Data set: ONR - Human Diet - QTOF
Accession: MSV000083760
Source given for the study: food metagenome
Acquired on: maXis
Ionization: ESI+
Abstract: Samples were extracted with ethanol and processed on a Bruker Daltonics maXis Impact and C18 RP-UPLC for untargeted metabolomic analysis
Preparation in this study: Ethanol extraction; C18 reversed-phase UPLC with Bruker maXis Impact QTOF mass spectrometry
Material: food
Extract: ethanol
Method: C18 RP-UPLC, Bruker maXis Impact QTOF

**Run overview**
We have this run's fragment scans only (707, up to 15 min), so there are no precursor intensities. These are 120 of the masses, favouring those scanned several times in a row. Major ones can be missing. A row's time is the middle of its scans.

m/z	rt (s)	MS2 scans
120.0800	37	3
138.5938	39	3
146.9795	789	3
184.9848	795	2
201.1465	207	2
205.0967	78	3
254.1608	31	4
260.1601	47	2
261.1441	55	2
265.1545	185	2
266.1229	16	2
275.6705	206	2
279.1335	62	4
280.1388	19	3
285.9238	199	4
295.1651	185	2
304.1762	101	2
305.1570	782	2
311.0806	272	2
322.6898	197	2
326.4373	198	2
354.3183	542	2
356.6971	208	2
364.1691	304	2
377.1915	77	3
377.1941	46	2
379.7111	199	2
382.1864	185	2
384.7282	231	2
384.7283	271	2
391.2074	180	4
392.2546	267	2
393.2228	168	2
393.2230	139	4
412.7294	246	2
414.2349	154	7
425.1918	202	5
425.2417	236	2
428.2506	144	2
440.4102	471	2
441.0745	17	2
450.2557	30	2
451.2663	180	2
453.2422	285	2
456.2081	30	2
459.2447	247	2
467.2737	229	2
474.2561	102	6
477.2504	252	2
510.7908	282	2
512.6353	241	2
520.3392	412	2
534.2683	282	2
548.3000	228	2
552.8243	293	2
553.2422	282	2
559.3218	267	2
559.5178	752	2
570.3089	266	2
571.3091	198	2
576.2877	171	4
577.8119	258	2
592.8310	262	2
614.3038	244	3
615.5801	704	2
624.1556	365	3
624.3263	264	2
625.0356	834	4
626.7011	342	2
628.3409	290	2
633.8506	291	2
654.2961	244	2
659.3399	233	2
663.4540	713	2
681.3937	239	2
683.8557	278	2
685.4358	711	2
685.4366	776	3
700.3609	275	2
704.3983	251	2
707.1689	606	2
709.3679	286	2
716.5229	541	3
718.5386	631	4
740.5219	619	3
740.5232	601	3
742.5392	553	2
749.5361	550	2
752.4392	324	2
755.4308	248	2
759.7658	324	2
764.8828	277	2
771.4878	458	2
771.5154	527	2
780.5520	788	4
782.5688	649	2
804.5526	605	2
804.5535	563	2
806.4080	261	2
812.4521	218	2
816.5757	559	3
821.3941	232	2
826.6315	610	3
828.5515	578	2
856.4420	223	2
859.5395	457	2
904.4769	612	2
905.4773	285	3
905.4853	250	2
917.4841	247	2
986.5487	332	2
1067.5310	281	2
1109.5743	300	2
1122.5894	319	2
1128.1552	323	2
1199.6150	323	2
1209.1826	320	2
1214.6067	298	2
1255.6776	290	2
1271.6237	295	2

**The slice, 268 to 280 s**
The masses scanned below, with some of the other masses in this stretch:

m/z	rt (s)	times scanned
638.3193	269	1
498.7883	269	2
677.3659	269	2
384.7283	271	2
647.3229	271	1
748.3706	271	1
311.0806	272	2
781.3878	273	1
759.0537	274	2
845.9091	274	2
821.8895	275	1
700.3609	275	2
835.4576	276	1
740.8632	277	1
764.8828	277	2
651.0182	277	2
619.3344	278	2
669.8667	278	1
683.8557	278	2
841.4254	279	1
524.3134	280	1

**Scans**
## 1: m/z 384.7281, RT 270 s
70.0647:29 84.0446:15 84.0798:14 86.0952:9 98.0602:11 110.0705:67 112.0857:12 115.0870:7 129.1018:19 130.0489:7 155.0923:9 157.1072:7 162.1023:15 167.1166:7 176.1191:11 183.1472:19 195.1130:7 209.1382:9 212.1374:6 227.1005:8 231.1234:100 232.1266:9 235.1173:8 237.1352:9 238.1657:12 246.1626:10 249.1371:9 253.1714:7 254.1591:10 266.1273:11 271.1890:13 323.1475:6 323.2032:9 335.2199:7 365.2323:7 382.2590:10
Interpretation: Small ions: 157.1072 C6H13N4O+, 130.0489 C5H8NO3+, 115.0870 C5H11N2O+, 112.0857 C5H10N3+, 98.0602 C5H8NO+, 86.0952 C5H12N+, 84.0798 C5H10N+, 84.0446 C4H6NO+, 70.0647 C4H8N+. Commonly read as 84.0446 (glutamate or glutamine fragment), 70.0647 (proline immonium), though other structures fit.

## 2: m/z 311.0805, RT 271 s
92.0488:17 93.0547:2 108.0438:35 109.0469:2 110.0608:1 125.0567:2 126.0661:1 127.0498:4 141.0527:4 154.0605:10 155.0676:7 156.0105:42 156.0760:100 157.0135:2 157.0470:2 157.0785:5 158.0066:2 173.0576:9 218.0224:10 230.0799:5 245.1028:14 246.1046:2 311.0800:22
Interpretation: Likely Sulfadimethoxine, COc1cc(NS(=O)(=O)c2ccc(N)cc2)nc(OC)n1 (C12H14N4O4S, [M+H]+). (p = 0.79).
Candidates for C12H14N4O4S [M+H]+, with the chance of each:
- Sulfadimethoxine, COc1cc(NS(=O)(=O)c2ccc(N)cc2)nc(OC)n1 79%
- sulphamoprine, COc1cc(OC)nc(NS(=O)(=O)c2ccc(N)cc2)n1 9%
- Sulfadoxine, COc1ncnc(NS(=O)(=O)c2ccc(N)cc2)c1OC 5%
- something else 7%
Annotated peaks:
- m/z 92.0488 C6H6N+
- m/z 108.0438 C6H6NO+
- m/z 127.0498 C5H7N2O2+
- m/z 154.0605 C6H8N3O2+
- m/z 156.0105 C6H6NO2S+
- m/z 156.0760 C6H10N3O2+
- m/z 218.0224 C6H8N3O4S+
- m/z 245.1028 C12H13N4O2+
- m/z 311.0800 C12H15N4O4S+ (precursor)

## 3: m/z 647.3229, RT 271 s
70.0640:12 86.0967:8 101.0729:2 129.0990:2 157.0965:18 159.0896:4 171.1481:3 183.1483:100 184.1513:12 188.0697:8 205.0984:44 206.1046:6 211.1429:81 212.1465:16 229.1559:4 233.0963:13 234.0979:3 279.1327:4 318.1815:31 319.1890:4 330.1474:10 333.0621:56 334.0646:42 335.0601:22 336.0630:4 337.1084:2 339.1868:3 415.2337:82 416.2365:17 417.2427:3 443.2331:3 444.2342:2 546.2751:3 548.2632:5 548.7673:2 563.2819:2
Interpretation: C31H47N6O7S+; most likely C31H46N6O7S as [M+H]+. No structure assigned. A better scan would help confirm this. (p = 0.89).
Annotated peaks:
- m/z 70.0640 C4H8N+
- m/z 86.0967 C5H12N+
- m/z 157.0965 C7H13N2O2+
- m/z 183.1483 C10H19N2O+
- m/z 188.0697 C11H10NO2+
- m/z 211.1429 C11H19N2O2+
- m/z 233.0963 C17H13O+

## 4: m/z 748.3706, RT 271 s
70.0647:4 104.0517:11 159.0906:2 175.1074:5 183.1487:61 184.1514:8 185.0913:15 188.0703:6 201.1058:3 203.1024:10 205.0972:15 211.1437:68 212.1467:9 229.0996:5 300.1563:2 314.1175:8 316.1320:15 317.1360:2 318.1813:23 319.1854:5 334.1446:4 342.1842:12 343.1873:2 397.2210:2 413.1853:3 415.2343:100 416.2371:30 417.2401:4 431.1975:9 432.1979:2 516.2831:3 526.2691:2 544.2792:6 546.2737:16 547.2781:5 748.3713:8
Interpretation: [M+H]+ of C35H53N7O9S; a weak lead is CSCCC(NC(=O)C(NC(=O)C(N)C(C)O)C(C)O)C(=O)N1CCCC1C(=O)NC(CC(C)C)C(=O)NC(Cc1c[nH]c2ccccc12)C(=O)O or something close to it. (p = 0.56).
Annotated peaks:
- m/z 104.0517 C4H10NS+
- m/z 175.1074 C7H15N2O3+
- m/z 183.1487 C10H19N2O+
- m/z 185.0913 C8H13N2O3+
- m/z 205.0972 C11H13N2O2+
- m/z 211.1437 C11H19N2O2+
- m/z 748.3713 C35H54N7O9S+ (precursor)

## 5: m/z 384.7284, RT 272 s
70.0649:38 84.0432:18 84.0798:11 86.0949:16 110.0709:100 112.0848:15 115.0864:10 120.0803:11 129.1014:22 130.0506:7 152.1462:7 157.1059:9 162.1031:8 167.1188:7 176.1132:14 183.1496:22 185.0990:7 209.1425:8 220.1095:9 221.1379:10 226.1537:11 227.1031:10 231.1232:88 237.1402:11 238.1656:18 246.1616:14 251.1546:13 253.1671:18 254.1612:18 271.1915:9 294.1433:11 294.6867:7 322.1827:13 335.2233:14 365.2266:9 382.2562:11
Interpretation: Small ions: 120.0803 C8H10N+, 115.0864 C5H11N2O+, 86.0949 C5H12N+, 84.0798 C5H10N+, 70.0649 C4H8N+. Commonly read as 86.0949 (leucine or isoleucine immonium), 70.0649 (proline immonium), though other structures fit.

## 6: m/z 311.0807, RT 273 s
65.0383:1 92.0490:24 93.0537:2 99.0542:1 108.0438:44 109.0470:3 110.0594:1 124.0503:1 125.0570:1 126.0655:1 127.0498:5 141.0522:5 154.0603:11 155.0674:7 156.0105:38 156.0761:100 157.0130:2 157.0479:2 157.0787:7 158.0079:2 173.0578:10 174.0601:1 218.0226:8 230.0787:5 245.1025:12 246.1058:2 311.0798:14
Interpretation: Likely Sulfadimethoxine, COc1cc(NS(=O)(=O)c2ccc(N)cc2)nc(OC)n1 (C12H14N4O4S, [M+H]+). (p = 0.79).
Candidates for C12H14N4O4S [M+H]+, with the chance of each:
- Sulfadimethoxine, COc1cc(NS(=O)(=O)c2ccc(N)cc2)nc(OC)n1 79%
- sulphamoprine, COc1cc(OC)nc(NS(=O)(=O)c2ccc(N)cc2)n1 9%
- Sulfadoxine, COc1ncnc(NS(=O)(=O)c2ccc(N)cc2)c1OC 5%
- something else 7%
Annotated peaks:
- m/z 92.0490 C6H6N+
- m/z 108.0438 C6H6NO+
- m/z 127.0498 C5H7N2O2+
- m/z 154.0603 C6H8N3O2+
- m/z 156.0105 C6H6NO2S+
- m/z 156.0761 C6H10N3O2+
- m/z 218.0226 C6H8N3O4S+
- m/z 245.1025 C12H13N4O2+
- m/z 311.0798 C12H15N4O4S+ (precursor)

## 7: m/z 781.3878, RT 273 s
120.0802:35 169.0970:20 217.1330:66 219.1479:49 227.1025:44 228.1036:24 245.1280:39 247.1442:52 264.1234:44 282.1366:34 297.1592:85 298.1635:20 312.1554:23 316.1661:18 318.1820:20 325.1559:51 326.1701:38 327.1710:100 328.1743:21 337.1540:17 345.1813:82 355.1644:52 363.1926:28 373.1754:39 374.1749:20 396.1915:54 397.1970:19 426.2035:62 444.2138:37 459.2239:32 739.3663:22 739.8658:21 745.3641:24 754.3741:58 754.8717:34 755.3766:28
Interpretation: Mass differences fit HCN to 754.3741, 2 H2O to 745.3641. Small ions: 120.0802 C8H10N+. Commonly read as 120.0802 (phenylalanine immonium), though other structures fit.

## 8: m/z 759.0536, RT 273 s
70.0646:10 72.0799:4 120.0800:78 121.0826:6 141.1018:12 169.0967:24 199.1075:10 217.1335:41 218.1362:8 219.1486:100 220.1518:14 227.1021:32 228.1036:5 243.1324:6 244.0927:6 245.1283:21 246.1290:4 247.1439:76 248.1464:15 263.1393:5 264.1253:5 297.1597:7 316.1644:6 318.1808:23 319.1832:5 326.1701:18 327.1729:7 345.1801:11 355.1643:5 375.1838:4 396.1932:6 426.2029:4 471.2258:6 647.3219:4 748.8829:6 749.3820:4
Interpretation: Small ions: 120.0800 C8H10N+, 70.0646 C4H8N+. Commonly read as 120.0800 (phenylalanine immonium), though other structures fit.

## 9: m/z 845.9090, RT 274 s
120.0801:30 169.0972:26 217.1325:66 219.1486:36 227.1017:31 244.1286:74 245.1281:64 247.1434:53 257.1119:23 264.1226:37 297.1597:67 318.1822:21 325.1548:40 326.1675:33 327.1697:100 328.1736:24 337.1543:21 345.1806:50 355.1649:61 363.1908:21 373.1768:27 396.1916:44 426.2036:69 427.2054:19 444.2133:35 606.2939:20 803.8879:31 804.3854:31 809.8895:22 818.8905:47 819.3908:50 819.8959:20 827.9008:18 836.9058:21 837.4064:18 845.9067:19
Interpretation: Mass differences fit HCN to 818.8905. Small ions: 120.0801 C8H10N+. Commonly read as 120.0801 (phenylalanine immonium), though other structures fit.

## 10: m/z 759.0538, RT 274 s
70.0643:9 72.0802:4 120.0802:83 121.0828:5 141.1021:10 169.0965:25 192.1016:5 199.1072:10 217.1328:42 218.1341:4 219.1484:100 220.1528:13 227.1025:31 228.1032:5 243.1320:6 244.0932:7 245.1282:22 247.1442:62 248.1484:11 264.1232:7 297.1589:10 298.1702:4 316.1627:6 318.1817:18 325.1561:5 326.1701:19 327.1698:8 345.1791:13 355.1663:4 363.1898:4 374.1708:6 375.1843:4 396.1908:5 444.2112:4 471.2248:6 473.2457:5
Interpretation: Small ions: 141.1021 C7H13N2O+, 120.0802 C8H10N+, 70.0643 C4H8N+. Commonly read as 120.0802 (phenylalanine immonium), though other structures fit.

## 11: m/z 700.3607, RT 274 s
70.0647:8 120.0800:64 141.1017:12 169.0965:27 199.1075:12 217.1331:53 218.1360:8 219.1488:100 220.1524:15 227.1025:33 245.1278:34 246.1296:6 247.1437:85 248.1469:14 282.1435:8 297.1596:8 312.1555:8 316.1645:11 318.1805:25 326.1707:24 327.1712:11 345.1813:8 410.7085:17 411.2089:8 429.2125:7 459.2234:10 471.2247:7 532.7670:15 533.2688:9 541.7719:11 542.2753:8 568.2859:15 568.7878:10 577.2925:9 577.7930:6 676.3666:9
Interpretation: Small ions: 120.0800 C8H10N+, 70.0647 C4H8N+. Commonly read as 120.0800 (phenylalanine immonium), though other structures fit.

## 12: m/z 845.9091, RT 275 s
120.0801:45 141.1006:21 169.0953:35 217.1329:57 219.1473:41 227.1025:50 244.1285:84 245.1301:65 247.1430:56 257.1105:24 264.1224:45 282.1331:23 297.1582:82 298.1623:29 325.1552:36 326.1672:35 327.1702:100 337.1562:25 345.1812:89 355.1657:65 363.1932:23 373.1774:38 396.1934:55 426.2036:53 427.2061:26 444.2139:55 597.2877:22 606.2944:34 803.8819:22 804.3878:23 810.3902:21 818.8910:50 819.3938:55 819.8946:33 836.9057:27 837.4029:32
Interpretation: Mass differences fit HCN to 818.8910. Small ions: 120.0801 C8H10N+. Commonly read as 120.0801 (phenylalanine immonium), though other structures fit.

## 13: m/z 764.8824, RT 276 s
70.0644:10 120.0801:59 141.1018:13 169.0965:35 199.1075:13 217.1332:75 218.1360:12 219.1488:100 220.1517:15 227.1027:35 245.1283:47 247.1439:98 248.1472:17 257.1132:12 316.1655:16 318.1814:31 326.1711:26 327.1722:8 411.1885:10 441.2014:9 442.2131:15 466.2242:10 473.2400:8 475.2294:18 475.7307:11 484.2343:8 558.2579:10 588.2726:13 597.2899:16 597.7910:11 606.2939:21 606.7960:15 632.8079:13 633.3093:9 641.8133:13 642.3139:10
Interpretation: Small ions: 120.0801 C8H10N+, 70.0644 C4H8N+. Commonly read as 120.0801 (phenylalanine immonium), though other structures fit.

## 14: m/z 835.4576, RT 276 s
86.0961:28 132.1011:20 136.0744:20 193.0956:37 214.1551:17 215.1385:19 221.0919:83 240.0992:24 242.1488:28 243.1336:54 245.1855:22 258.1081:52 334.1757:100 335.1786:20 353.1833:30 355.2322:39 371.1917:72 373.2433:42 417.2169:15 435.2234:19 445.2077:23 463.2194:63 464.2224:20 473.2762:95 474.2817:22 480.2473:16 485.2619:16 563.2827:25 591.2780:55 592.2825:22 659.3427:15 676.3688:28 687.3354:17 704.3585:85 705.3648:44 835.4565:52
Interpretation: C39H63N8O12+; most likely C39H62N8O12 as [M+H]+. No structure assigned. (p = 0.84).
Annotated peaks:
- m/z 86.0961 C5H12N+
- m/z 132.1011 C6H14NO2+
- m/z 136.0744 C8H10NO+
- m/z 193.0956 C10H13N2O2+
- m/z 215.1385 C10H19N2O3+
- m/z 221.0919 C11H13N2O3+
- m/z 242.1488 C11H20N3O3+
- m/z 245.1855 C12H25N2O3+
- m/z 835.4565 C39H63N8O12+ (precursor)

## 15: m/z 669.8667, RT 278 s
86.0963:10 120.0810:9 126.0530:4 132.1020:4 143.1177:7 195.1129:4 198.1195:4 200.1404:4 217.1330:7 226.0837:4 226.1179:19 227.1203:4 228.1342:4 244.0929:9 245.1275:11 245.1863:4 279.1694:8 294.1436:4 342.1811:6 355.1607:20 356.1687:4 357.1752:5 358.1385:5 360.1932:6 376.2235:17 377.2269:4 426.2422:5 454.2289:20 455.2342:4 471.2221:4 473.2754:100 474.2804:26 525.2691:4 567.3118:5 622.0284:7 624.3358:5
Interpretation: Small ions: 143.1177 C7H15N2O+, 120.0810 C8H10N+, 86.0963 C5H12N+.

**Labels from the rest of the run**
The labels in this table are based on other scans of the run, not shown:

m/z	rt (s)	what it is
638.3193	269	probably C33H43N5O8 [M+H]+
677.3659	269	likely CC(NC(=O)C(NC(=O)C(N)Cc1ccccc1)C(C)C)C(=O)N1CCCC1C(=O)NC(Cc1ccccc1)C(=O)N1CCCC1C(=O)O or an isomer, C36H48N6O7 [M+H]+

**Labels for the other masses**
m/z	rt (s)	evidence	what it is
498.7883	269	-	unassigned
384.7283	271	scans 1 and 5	unassigned
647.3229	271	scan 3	probably C31H46N6O7S [M+H]+
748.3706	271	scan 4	tentatively CSCCC(NC(=O)C(NC(=O)C(N)C(C)O)C(C)O)C(=O)N1CCCC1C(=O)NC(CC(C)C)C(=O)NC(Cc1c[nH]c2ccccc12)C(=O)O or an isomer, C35H53N7O9S [M+H]+
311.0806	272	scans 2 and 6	likely Sulfadimethoxine, C12H14N4O4S [M+H]+, often an added standard
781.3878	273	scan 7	unassigned
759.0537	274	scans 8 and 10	unassigned
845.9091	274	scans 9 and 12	unassigned
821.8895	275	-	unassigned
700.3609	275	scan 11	unassigned
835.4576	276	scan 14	probably C39H62N8O12 [M+H]+
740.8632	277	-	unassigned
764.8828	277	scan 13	unassigned
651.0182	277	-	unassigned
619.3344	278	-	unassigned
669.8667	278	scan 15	unassigned
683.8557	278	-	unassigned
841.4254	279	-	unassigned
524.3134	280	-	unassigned